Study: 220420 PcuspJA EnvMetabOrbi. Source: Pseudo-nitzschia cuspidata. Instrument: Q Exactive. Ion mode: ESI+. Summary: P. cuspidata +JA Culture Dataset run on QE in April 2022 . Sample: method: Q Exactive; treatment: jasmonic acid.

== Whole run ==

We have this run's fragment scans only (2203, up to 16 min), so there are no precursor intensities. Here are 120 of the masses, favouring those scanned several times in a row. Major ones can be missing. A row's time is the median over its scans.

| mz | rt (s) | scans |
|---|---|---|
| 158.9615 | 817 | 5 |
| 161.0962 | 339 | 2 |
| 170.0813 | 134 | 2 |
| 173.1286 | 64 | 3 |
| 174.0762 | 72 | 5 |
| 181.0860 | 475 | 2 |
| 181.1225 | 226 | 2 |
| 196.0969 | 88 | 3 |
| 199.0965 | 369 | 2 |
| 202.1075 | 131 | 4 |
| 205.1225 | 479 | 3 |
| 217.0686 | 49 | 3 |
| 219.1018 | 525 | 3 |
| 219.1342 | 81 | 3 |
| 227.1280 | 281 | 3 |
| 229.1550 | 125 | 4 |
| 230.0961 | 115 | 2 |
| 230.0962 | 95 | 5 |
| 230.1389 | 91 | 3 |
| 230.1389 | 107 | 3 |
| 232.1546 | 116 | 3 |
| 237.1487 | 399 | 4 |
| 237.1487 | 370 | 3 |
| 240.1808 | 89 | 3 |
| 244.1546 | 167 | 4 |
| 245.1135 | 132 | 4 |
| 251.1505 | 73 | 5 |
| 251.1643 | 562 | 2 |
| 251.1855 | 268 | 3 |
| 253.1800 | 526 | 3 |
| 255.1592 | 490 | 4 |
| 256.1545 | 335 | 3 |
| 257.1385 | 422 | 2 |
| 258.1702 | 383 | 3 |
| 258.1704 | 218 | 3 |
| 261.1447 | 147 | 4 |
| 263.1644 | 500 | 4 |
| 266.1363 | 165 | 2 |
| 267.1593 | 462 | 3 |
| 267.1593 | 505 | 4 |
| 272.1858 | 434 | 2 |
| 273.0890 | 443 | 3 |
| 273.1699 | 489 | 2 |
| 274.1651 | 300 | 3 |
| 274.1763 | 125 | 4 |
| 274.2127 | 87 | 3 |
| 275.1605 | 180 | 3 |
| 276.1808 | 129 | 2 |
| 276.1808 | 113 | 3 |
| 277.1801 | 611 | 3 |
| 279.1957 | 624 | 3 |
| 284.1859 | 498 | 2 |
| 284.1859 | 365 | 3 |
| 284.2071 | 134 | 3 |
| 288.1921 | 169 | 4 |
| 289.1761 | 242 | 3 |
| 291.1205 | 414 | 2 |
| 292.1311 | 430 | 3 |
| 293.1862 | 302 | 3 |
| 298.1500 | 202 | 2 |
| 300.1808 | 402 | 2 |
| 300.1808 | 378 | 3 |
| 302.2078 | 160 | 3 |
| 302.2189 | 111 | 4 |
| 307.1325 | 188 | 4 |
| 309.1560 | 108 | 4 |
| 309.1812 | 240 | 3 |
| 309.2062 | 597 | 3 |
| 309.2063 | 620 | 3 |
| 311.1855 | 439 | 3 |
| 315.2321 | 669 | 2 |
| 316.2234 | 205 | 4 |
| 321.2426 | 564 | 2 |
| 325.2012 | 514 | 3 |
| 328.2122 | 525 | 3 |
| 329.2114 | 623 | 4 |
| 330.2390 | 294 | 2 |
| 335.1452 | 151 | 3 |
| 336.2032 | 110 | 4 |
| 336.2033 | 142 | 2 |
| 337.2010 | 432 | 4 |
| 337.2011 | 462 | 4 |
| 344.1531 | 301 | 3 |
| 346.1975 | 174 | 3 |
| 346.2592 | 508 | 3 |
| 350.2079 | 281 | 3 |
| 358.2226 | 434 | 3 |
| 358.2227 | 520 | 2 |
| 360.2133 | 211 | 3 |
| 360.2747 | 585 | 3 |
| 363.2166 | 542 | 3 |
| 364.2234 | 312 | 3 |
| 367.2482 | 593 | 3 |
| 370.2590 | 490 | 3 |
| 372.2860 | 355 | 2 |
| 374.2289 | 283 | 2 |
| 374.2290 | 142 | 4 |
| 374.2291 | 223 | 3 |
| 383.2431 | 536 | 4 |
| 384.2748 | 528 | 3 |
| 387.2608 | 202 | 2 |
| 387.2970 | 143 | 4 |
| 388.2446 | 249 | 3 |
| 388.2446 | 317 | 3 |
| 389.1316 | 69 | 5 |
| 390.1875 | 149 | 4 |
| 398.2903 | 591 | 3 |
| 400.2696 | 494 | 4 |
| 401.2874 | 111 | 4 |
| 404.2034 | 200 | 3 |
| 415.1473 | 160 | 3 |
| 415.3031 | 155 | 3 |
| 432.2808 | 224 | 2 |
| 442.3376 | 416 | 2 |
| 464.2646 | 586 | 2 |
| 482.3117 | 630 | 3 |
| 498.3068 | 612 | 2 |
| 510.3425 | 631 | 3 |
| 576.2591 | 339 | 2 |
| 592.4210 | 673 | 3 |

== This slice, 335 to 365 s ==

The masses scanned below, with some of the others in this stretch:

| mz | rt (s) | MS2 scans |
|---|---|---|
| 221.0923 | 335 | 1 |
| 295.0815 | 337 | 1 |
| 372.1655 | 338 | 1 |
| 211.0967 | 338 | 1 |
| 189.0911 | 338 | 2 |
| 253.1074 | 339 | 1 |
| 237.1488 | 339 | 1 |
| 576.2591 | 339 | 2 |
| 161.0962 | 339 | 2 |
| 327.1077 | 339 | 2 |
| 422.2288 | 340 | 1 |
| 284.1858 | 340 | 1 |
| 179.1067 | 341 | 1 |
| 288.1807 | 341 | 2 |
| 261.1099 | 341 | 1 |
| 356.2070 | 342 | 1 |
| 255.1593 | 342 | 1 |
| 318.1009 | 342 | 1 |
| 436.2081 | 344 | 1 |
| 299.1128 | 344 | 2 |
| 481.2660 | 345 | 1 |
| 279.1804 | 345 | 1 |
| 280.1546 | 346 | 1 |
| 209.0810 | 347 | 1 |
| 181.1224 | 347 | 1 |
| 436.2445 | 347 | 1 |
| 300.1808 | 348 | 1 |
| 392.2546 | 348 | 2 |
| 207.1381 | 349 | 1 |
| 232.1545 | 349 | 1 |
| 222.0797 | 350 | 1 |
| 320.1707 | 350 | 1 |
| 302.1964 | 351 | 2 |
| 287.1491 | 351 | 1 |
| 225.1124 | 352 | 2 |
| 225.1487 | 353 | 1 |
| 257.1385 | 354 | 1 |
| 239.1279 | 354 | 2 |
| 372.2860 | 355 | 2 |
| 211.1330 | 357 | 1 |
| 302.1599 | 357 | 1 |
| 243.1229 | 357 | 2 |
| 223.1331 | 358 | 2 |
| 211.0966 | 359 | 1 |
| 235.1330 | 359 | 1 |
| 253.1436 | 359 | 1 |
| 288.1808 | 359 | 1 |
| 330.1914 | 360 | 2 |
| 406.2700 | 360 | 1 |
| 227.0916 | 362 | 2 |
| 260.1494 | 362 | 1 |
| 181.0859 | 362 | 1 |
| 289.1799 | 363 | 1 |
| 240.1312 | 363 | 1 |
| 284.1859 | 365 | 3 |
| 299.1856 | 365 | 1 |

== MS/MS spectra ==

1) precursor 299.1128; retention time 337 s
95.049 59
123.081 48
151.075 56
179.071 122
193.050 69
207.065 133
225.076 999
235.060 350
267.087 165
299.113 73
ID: Likely formula C14H18O7 ([M+H]+, ion C14H19O7+).
Assigned peaks: m/z 95.049 C6H7O+; m/z 151.075 C9H11O2+; m/z 179.071 C10H11O3+; m/z 193.050 C10H9O4+; m/z 207.065 C11H11O4+; m/z 225.076 C11H13O5+; m/z 235.060 C12H11O5+; m/z 267.087 C13H15O6+; m/z 299.113 C14H19O7+ precursor

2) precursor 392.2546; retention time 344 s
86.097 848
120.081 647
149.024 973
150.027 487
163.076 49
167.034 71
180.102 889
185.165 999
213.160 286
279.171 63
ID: Likely formula C21H33N3O4 ([M+H]+, ion C21H34N3O4+). Class: Polypeptides.
Assigned peaks: m/z 86.097 C5H12N+; m/z 120.081 C8H10N+; m/z 149.024 C8H5O3+; m/z 163.076 C10H11O2+; m/z 167.034 C8H7O4+; m/z 180.102 C10H14NO2+; m/z 185.165 C10H21N2O+; m/z 213.160 C11H21N2O2+; m/z 279.171 C15H23N2O3+

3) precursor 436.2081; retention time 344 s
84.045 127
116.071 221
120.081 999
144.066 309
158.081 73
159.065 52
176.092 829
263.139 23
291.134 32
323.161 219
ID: Likely formula C21H29N3O7 ([M+H]+, ion C21H30N3O7+). Class: Carboxylic acids and derivatives.
Possible structures for C21H29N3O7 [M+H]+ (probability): COC(=O)CCC(NC(=O)C(Cc1ccccc1)NC(=O)C(C)NC(C)=O)C(=O)OC (in silico), p=0.17; none of these, p=0.83
Assigned peaks: m/z 84.045 C4H6NO+; m/z 116.071 C5H10NO2+; m/z 120.081 C8H10N+; m/z 144.066 C6H10NO3+; m/z 158.081 C7H12NO3+; m/z 159.065 C7H11O4+; m/z 176.092 C7H14NO4+; m/z 323.161 C16H23N2O5+

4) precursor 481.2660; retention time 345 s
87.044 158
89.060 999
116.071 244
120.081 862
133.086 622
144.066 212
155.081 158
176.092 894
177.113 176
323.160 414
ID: Candidate ion formulas, none certain: C23H37N4O7+ 0.22. By mass alone: 144.066 C6H10NO3+, 120.081 C8H10N+, 116.071 C5H10NO2+, 89.060 C4H9O2+, 87.044 C4H7O2+.

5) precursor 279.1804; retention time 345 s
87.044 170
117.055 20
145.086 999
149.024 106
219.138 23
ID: Likely formula C13H26O6 ([M+H]+, ion C13H27O6+).
Assigned peaks: m/z 87.044 C4H7O2+; m/z 145.086 C7H13O3+

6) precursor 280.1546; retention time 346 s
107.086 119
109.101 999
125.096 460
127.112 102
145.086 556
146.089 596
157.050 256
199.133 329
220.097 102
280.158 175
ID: Composition C15H22NO4+; not identified further.
Assigned peaks: m/z 107.086 C8H11+; m/z 109.101 C8H13+; m/z 125.096 C8H13O+; m/z 127.112 C8H15O+; m/z 145.086 C7H13O3+; m/z 157.050 C7H9O4+; m/z 199.133 C11H19O3+; m/z 220.097 C12H14NO3+

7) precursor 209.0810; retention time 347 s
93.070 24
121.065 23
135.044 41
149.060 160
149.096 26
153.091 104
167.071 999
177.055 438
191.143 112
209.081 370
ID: Composition C11H13O4+; not identified further.
Assigned peaks: m/z 135.044 C8H7O2+; m/z 149.060 C9H9O2+; m/z 153.091 C9H13O2+; m/z 167.071 C9H11O3+; m/z 177.055 C10H9O3+; m/z 209.081 C11H13O4+ precursor

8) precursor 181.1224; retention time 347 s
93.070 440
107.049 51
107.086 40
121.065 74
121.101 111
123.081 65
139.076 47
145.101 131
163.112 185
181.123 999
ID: Composition C11H17O2+; not identified further.
Assigned peaks: m/z 93.070 C7H9+; m/z 107.049 C7H7O+; m/z 107.086 C8H11+; m/z 121.065 C8H9O+; m/z 139.076 C8H11O2+; m/z 145.101 C11H13+; m/z 163.112 C11H15O+; m/z 181.123 C11H17O2+ precursor

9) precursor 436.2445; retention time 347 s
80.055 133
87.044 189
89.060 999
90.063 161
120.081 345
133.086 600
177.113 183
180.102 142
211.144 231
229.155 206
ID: Candidate ion formulas, none certain: C22H34N3O6+ 0.31. By mass alone: 120.081 C8H10N+, 89.060 C4H9O2+, 87.044 C4H7O2+.

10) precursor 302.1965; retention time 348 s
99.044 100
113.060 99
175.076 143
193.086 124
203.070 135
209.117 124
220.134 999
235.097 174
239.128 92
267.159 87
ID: Composition C15H28NO5+; not identified further.
Assigned peaks: m/z 99.044 C5H7O2+; m/z 113.060 C6H9O2+; m/z 209.117 C12H17O3+; m/z 220.134 C13H18NO2+; m/z 239.128 C13H19O4+; m/z 267.159 C15H23O4+

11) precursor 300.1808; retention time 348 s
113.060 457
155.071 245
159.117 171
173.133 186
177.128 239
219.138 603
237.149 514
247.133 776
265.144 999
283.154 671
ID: Likely formula C15H22O5 ([M+NH4]+, ion C15H26NO5+).
Assigned peaks: m/z 113.060 C6H9O2+; m/z 155.071 C8H11O3+; m/z 159.117 C12H15+; m/z 173.133 C13H17+; m/z 177.128 C12H17O+; m/z 219.138 C14H19O2+; m/z 237.149 C14H21O3+; m/z 247.133 C15H19O3+; m/z 265.144 C15H21O4+; m/z 283.154 C15H23O5+

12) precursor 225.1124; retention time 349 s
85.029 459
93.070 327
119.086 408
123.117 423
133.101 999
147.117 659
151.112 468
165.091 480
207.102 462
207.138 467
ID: Composition C12H17O4+; not identified further.
Assigned peaks: m/z 85.029 C4H5O2+; m/z 93.070 C7H9+; m/z 119.086 C9H11+; m/z 123.117 C9H15+; m/z 147.117 C11H15+; m/z 151.112 C10H15O+; m/z 165.091 C10H13O2+; m/z 207.102 C12H15O3+

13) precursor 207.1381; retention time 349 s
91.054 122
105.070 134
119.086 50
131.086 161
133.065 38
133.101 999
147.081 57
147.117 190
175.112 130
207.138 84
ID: Composition C13H19O2+; not identified further.
Assigned peaks: m/z 91.054 C7H7+; m/z 105.070 C8H9+; m/z 119.086 C9H11+; m/z 131.086 C10H11+; m/z 147.081 C10H11O+; m/z 147.117 C11H15+; m/z 175.112 C12H15O+; m/z 207.138 C13H19O2+ precursor

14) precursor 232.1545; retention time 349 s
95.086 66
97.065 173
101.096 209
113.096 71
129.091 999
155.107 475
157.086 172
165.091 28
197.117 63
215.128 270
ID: Composition C11H22NO4+; not identified further.
Assigned peaks: m/z 95.086 C7H11+; m/z 97.065 C6H9O+; m/z 101.096 C6H13O+; m/z 113.096 C7H13O+; m/z 129.091 C7H13O2+; m/z 155.107 C9H15O2+; m/z 157.086 C8H13O3+; m/z 197.117 C11H17O3+; m/z 215.128 C11H19O4+

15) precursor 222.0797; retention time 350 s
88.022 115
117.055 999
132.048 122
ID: Ion formula probably C8H16NO4S+.
Assigned peaks: m/z 88.022 C3H6NS+; m/z 117.055 C5H9O3+; m/z 132.048 C5H10NOS+

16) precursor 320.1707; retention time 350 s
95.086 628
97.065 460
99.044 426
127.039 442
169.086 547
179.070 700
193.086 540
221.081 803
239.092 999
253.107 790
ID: Ion formula probably C14H26NO7+.
Assigned peaks: m/z 95.086 C7H11+; m/z 97.065 C6H9O+; m/z 99.044 C5H7O2+; m/z 127.039 C6H7O3+; m/z 169.086 C9H13O3+; m/z 193.086 C11H13O3+; m/z 221.081 C12H13O4+; m/z 239.092 C12H15O5+; m/z 253.107 C13H17O5+

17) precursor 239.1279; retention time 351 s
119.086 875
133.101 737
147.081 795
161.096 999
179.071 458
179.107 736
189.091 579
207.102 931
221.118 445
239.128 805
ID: Composition C13H19O4+; not identified further.
Assigned peaks: m/z 119.086 C9H11+; m/z 147.081 C10H11O+; m/z 161.096 C11H13O+; m/z 179.071 C10H11O3+; m/z 179.107 C11H15O2+; m/z 189.091 C12H13O2+; m/z 207.102 C12H15O3+; m/z 221.118 C13H17O3+; m/z 239.128 C13H19O4+ precursor

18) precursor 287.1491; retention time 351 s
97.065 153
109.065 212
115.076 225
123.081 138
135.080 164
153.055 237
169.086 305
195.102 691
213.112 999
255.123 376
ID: Ion formula probably C14H23O6+.
Assigned peaks: m/z 97.065 C6H9O+; m/z 109.065 C7H9O+; m/z 115.076 C6H11O2+; m/z 135.080 C9H11O+; m/z 153.055 C8H9O3+; m/z 169.086 C9H13O3+; m/z 195.102 C11H15O3+; m/z 213.112 C11H17O4+; m/z 255.123 C13H19O5+

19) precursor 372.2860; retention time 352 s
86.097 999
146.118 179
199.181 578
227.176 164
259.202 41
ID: Likely formula C19H37N3O4 ([M+H]+, ion C19H38N3O4+).
Assigned peaks: m/z 86.097 C5H12N+; m/z 146.118 C7H16NO2+; m/z 199.181 C11H23N2O+; m/z 227.176 C12H23N2O2+; m/z 259.202 C13H27N2O3+

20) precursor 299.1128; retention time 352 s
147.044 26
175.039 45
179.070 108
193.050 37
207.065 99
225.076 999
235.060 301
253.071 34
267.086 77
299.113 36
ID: Likely formula C14H18O7 ([M+H]+, ion C14H19O7+).
Assigned peaks: m/z 179.070 C10H11O3+; m/z 207.065 C11H11O4+; m/z 225.076 C11H13O5+; m/z 235.060 C12H11O5+; m/z 267.086 C13H15O6+; m/z 299.113 C14H19O7+ precursor

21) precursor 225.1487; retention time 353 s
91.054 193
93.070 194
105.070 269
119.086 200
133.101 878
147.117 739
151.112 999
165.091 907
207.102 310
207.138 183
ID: Likely formula C13H20O3 ([M+H]+, ion C13H21O3+).
Possible structures for C13H20O3 [M+H]+ (probability): Methyl jasmonate, CCC=CCC1C(=O)CCC1CC(=O)OC, p=0.22; none of these, p=0.78
Assigned peaks: m/z 91.054 C7H7+; m/z 93.070 C7H9+; m/z 105.070 C8H9+; m/z 119.086 C9H11+; m/z 147.117 C11H15+; m/z 151.112 C10H15O+; m/z 165.091 C10H13O2+; m/z 207.138 C13H19O2+

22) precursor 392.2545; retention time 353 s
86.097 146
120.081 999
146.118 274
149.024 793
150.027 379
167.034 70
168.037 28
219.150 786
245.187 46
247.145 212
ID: Likely formula C21H33N3O4 ([M+H]+, ion C21H34N3O4+). Class: Polypeptides.
Assigned peaks: m/z 86.097 C5H12N+; m/z 120.081 C8H10N+; m/z 146.118 C7H16NO2+; m/z 149.024 C8H5O3+; m/z 167.034 C8H7O4+; m/z 219.150 C13H19N2O+; m/z 245.187 C12H25N2O3+; m/z 247.145 C14H19N2O2+

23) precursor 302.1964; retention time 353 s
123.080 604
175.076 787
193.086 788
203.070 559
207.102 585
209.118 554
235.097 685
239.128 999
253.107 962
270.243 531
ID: Likely formula C15H24O5 ([M+NH4]+, ion C15H28NO5+).
Assigned peaks: m/z 207.102 C12H15O3+; m/z 209.118 C12H17O3+; m/z 239.128 C13H19O4+

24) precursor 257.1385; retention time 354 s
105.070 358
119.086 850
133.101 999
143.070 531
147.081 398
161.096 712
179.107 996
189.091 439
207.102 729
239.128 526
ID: Likely formula C13H20O5 ([M+H]+, ion C13H21O5+).
Assigned peaks: m/z 105.070 C8H9+; m/z 119.086 C9H11+; m/z 143.070 C7H11O3+; m/z 147.081 C10H11O+; m/z 161.096 C11H13O+; m/z 179.107 C11H15O2+; m/z 189.091 C12H13O2+; m/z 207.102 C12H15O3+; m/z 239.128 C13H19O4+

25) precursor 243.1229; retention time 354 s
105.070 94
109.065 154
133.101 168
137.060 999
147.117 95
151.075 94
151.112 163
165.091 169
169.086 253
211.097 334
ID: Likely formula C12H18O5 ([M+H]+, ion C12H19O5+).
Assigned peaks: m/z 105.070 C8H9+; m/z 109.065 C7H9O+; m/z 137.060 C8H9O2+; m/z 147.117 C11H15+; m/z 151.075 C9H11O2+; m/z 151.112 C10H15O+; m/z 165.091 C10H13O2+; m/z 169.086 C9H13O3+; m/z 211.097 C11H15O4+

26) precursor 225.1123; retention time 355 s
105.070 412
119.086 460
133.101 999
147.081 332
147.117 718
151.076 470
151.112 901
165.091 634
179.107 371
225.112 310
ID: Composition C12H17O4+; not identified further.
Assigned peaks: m/z 105.070 C8H9+; m/z 119.086 C9H11+; m/z 147.081 C10H11O+; m/z 147.117 C11H15+; m/z 151.076 C9H11O2+; m/z 151.112 C10H15O+; m/z 165.091 C10H13O2+; m/z 179.107 C11H15O2+; m/z 225.112 C12H17O4+ precursor

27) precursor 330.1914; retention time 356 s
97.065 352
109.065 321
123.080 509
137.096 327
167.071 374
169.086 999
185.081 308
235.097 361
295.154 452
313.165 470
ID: Likely formula C16H24O6 ([M+NH4]+, ion C16H28NO6+).
Possible structures for C16H24O6 [M+NH4]+ (probability): CC1CC2(CC(C)C3OC(CO)CC3O2)OC2CC(=O)OC12, p=0.19; CC(C)(O)C1CC23OC2C2OC(C)(C)C(O)CC24OC4C3O1, p=0.10; CC1CCC2OC2CC(=O)OC(C)CC2OC2CCC(=O)O1, p=0.06; none of these, p=0.65
Assigned peaks: m/z 97.065 C6H9O+; m/z 109.065 C7H9O+; m/z 137.096 C9H13O+; m/z 167.071 C9H11O3+; m/z 169.086 C9H13O3+; m/z 185.081 C9H13O4+; m/z 235.097 C13H15O4+; m/z 295.154 C16H23O5+; m/z 313.165 C16H25O6+

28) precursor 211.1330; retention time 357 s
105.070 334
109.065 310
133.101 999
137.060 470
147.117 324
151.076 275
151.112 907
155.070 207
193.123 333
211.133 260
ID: [M+H]+ of Jasmonic acid (C12H18O3); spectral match. CCC=CCC1C(=O)CCC1CC(=O)O Regioisomers cannot be ruled out by MS2.
Assigned peaks: m/z 105.070 C8H9+; m/z 109.065 C7H9O+; m/z 137.060 C8H9O2+; m/z 147.117 C11H15+; m/z 151.076 C9H11O2+; m/z 151.112 C10H15O+ (piece *C1CCC(=O)C1CC=CCC); m/z 155.070 C8H11O3+ (piece *CC1C(=O)CCC1CC(=O)O); m/z 193.123 C12H17O2+; m/z 211.133 C12H19O3+ precursor

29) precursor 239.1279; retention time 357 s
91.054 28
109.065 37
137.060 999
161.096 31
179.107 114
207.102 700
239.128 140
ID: Composition C13H19O4+; not identified further.
Assigned peaks: m/z 137.060 C8H9O2+; m/z 179.107 C11H15O2+; m/z 207.102 C12H15O3+; m/z 239.128 C13H19O4+ precursor

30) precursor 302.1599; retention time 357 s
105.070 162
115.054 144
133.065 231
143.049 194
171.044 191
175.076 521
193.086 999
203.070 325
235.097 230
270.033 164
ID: Likely formula C14H20O6 ([M+NH4]+, ion C14H24NO6+).
Assigned peaks: m/z 105.070 C8H9+; m/z 115.054 C9H7+; m/z 133.065 C9H9O+; m/z 143.049 C10H7O+; m/z 171.044 C11H7O2+; m/z 175.076 C11H11O2+; m/z 193.086 C11H13O3+; m/z 203.070 C12H11O3+; m/z 235.097 C13H15O4+

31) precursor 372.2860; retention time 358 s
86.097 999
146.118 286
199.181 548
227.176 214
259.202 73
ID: Likely formula C19H37N3O4 ([M+H]+, ion C19H38N3O4+).
Assigned peaks: m/z 86.097 C5H12N+; m/z 146.118 C7H16NO2+; m/z 199.181 C11H23N2O+; m/z 227.176 C12H23N2O2+; m/z 259.202 C13H27N2O3+

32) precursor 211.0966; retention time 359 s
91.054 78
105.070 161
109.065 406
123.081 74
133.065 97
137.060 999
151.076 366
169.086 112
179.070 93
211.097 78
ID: Composition C11H15O4+; not identified further.
Assigned peaks: m/z 91.054 C7H7+; m/z 105.070 C8H9+; m/z 109.065 C7H9O+; m/z 133.065 C9H9O+; m/z 137.060 C8H9O2+; m/z 151.076 C9H11O2+; m/z 169.086 C9H13O3+; m/z 179.070 C10H11O3+; m/z 211.097 C11H15O4+ precursor

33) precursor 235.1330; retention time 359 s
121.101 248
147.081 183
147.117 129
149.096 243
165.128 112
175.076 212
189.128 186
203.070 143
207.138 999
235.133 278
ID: Composition C14H19O3+; not identified further.
Assigned peaks: m/z 147.081 C10H11O+; m/z 147.117 C11H15+; m/z 149.096 C10H13O+; m/z 165.128 C11H17O+; m/z 175.076 C11H11O2+; m/z 189.128 C13H17O+; m/z 207.138 C13H19O2+; m/z 235.133 C14H19O3+ precursor

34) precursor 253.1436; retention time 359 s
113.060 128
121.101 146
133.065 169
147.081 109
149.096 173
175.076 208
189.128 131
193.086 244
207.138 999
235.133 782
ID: Composition C14H21O4+; not identified further.
Assigned peaks: m/z 113.060 C6H9O2+; m/z 133.065 C9H9O+; m/z 147.081 C10H11O+; m/z 149.096 C10H13O+; m/z 175.076 C11H11O2+; m/z 189.128 C13H17O+; m/z 193.086 C11H13O3+; m/z 207.138 C13H19O2+; m/z 235.133 C14H19O3+

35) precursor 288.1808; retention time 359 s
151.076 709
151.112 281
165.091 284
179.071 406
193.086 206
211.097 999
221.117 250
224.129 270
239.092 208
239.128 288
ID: Composition C14H26NO5+; not identified further.
Assigned peaks: m/z 151.076 C9H11O2+; m/z 151.112 C10H15O+; m/z 193.086 C11H13O3+; m/z 211.097 C11H15O4+; m/z 221.117 C13H17O3+; m/z 224.129 C12H18NO3+; m/z 239.128 C13H19O4+

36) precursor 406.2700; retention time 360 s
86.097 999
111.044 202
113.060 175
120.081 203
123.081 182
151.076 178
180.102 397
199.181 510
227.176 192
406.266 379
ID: Ion formula probably C22H36N3O4+.
Assigned peaks: m/z 86.097 C5H12N+; m/z 111.044 C6H7O2+; m/z 113.060 C6H9O2+; m/z 120.081 C8H10N+; m/z 151.076 C9H11O2+; m/z 180.102 C10H14NO2+; m/z 199.181 C11H23N2O+; m/z 227.176 C12H23N2O2+; m/z 406.266 C22H36N3O4+ precursor

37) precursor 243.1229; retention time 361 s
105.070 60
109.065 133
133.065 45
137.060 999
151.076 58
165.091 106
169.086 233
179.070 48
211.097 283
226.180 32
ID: Likely formula C12H18O5 ([M+H]+, ion C12H19O5+).
Assigned peaks: m/z 105.070 C8H9+; m/z 109.065 C7H9O+; m/z 133.065 C9H9O+; m/z 137.060 C8H9O2+; m/z 151.076 C9H11O2+; m/z 165.091 C10H13O2+; m/z 169.086 C9H13O3+; m/z 179.070 C10H11O3+; m/z 211.097 C11H15O4+

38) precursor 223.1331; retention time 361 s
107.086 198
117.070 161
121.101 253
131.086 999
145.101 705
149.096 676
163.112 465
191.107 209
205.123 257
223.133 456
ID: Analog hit: Methyl jasmonate | CCC=CCC1C(=O)CCC1CC(=O)OC | [M+H]+ | delta -2.0157 | -H2. Formula C13H18O3, [M+H]+. Most simply two fewer hydrogens (one more ring or double bond), position undetermined. The formula is firmer than the structure.
Assigned peaks: m/z 107.086 C8H11+; m/z 117.070 C9H9+; m/z 131.086 C10H11+; m/z 145.101 C11H13+; m/z 149.096 C10H13O+; m/z 163.112 C11H15O+; m/z 191.107 C12H15O2+; m/z 205.123 C13H17O2+; m/z 223.133 C13H19O3+ precursor

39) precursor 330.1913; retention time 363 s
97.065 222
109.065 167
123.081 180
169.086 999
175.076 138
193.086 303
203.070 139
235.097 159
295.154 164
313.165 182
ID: Likely formula C16H24O6 ([M+NH4]+, ion C16H28NO6+).
Assigned peaks: m/z 97.065 C6H9O+; m/z 109.065 C7H9O+; m/z 169.086 C9H13O3+; m/z 175.076 C11H11O2+; m/z 235.097 C13H15O4+; m/z 295.154 C16H23O5+; m/z 313.165 C16H25O6+

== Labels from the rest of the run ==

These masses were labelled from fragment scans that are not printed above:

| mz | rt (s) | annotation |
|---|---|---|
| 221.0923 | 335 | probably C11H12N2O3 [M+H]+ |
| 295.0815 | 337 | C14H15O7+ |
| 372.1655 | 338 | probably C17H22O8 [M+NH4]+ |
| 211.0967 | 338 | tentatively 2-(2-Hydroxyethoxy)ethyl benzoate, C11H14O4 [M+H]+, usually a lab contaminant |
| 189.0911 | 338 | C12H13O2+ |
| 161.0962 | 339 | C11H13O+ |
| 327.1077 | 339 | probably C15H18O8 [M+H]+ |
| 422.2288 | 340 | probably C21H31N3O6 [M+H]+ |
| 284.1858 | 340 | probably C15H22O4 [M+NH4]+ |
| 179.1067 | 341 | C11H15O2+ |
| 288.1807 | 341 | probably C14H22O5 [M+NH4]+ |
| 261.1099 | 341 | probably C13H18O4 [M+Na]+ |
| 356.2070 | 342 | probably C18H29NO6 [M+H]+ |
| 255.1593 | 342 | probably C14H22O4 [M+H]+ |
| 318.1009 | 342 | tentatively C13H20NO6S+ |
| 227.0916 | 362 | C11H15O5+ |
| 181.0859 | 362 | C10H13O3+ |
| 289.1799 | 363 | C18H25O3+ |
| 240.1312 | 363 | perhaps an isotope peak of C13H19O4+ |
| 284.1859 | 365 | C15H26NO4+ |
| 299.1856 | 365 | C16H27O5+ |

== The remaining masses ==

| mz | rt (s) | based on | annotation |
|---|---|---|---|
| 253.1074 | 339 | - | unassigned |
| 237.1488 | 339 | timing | probably [M+H-H2O]+ of the molecule that gives 255.1593 (C14H22O4) |
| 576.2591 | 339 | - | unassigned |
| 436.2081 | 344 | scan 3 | probably C21H29N3O7 [M+H]+ |
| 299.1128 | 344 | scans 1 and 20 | probably C14H18O7 [M+H]+ |
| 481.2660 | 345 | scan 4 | unassigned |
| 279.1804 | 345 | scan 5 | probably C13H26O6 [M+H]+ |
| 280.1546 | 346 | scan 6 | C15H22NO4+ |
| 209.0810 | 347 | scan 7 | C11H13O4+ |
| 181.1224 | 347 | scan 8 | C11H17O2+ |
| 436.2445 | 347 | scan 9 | unassigned |
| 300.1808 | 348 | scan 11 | probably C15H22O5 [M+NH4]+ |
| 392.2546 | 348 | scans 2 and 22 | probably C21H33N3O4 [M+H]+ |
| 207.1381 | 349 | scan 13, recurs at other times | C13H19O2+ (perhaps background, or a peak's tail) |
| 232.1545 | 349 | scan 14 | C11H22NO4+ |
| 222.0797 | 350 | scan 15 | tentatively C8H16NO4S+ |
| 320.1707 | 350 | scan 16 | tentatively C14H26NO7+ |
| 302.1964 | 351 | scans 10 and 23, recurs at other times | probably C15H24O5 [M+NH4]+ (perhaps background, or a peak's tail) |
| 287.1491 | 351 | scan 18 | tentatively C14H23O6+ |
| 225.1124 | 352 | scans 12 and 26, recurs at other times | C12H17O4+ (perhaps background, or a peak's tail) |
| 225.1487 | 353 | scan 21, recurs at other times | probably C13H20O3 [M+H]+ (perhaps background, or a peak's tail) |
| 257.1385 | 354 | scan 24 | probably C13H20O5 [M+H]+ |
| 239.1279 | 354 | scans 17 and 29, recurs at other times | C13H19O4+ (perhaps background, or a peak's tail) |
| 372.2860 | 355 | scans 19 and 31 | probably C19H37N3O4 [M+H]+ |
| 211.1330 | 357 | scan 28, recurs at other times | putatively Jasmonic acid, C12H18O3 [M+H]+ (perhaps background, or a peak's tail) |
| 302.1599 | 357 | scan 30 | probably C14H20O6 [M+NH4]+ |
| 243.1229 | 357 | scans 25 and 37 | probably C12H18O5 [M+H]+ |
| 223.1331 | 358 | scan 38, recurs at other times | probably C13H18O3 [M+H]+ (perhaps background, or a peak's tail) |
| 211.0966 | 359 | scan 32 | C11H15O4+ |
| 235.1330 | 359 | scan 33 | C14H19O3+ |
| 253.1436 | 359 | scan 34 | C14H21O4+ |
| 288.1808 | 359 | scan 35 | C14H26NO5+ |
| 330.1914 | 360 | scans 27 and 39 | probably C16H24O6 [M+NH4]+ |
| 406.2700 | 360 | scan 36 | tentatively C22H36N3O4+ |
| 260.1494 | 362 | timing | probably [M+NH4]+ of the molecule that gives 243.1229 (C12H18O5) |

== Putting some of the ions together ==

- At 342 s, 2 masses probably come from one molecule, C14H22O4: 255.1593 [M+H]+ and 237.1488 [M+H-H2O]+.
- At 357 s, 2 masses probably come from one molecule, C12H18O5: 243.1229 [M+H]+ and 260.1494 [M+NH4]+.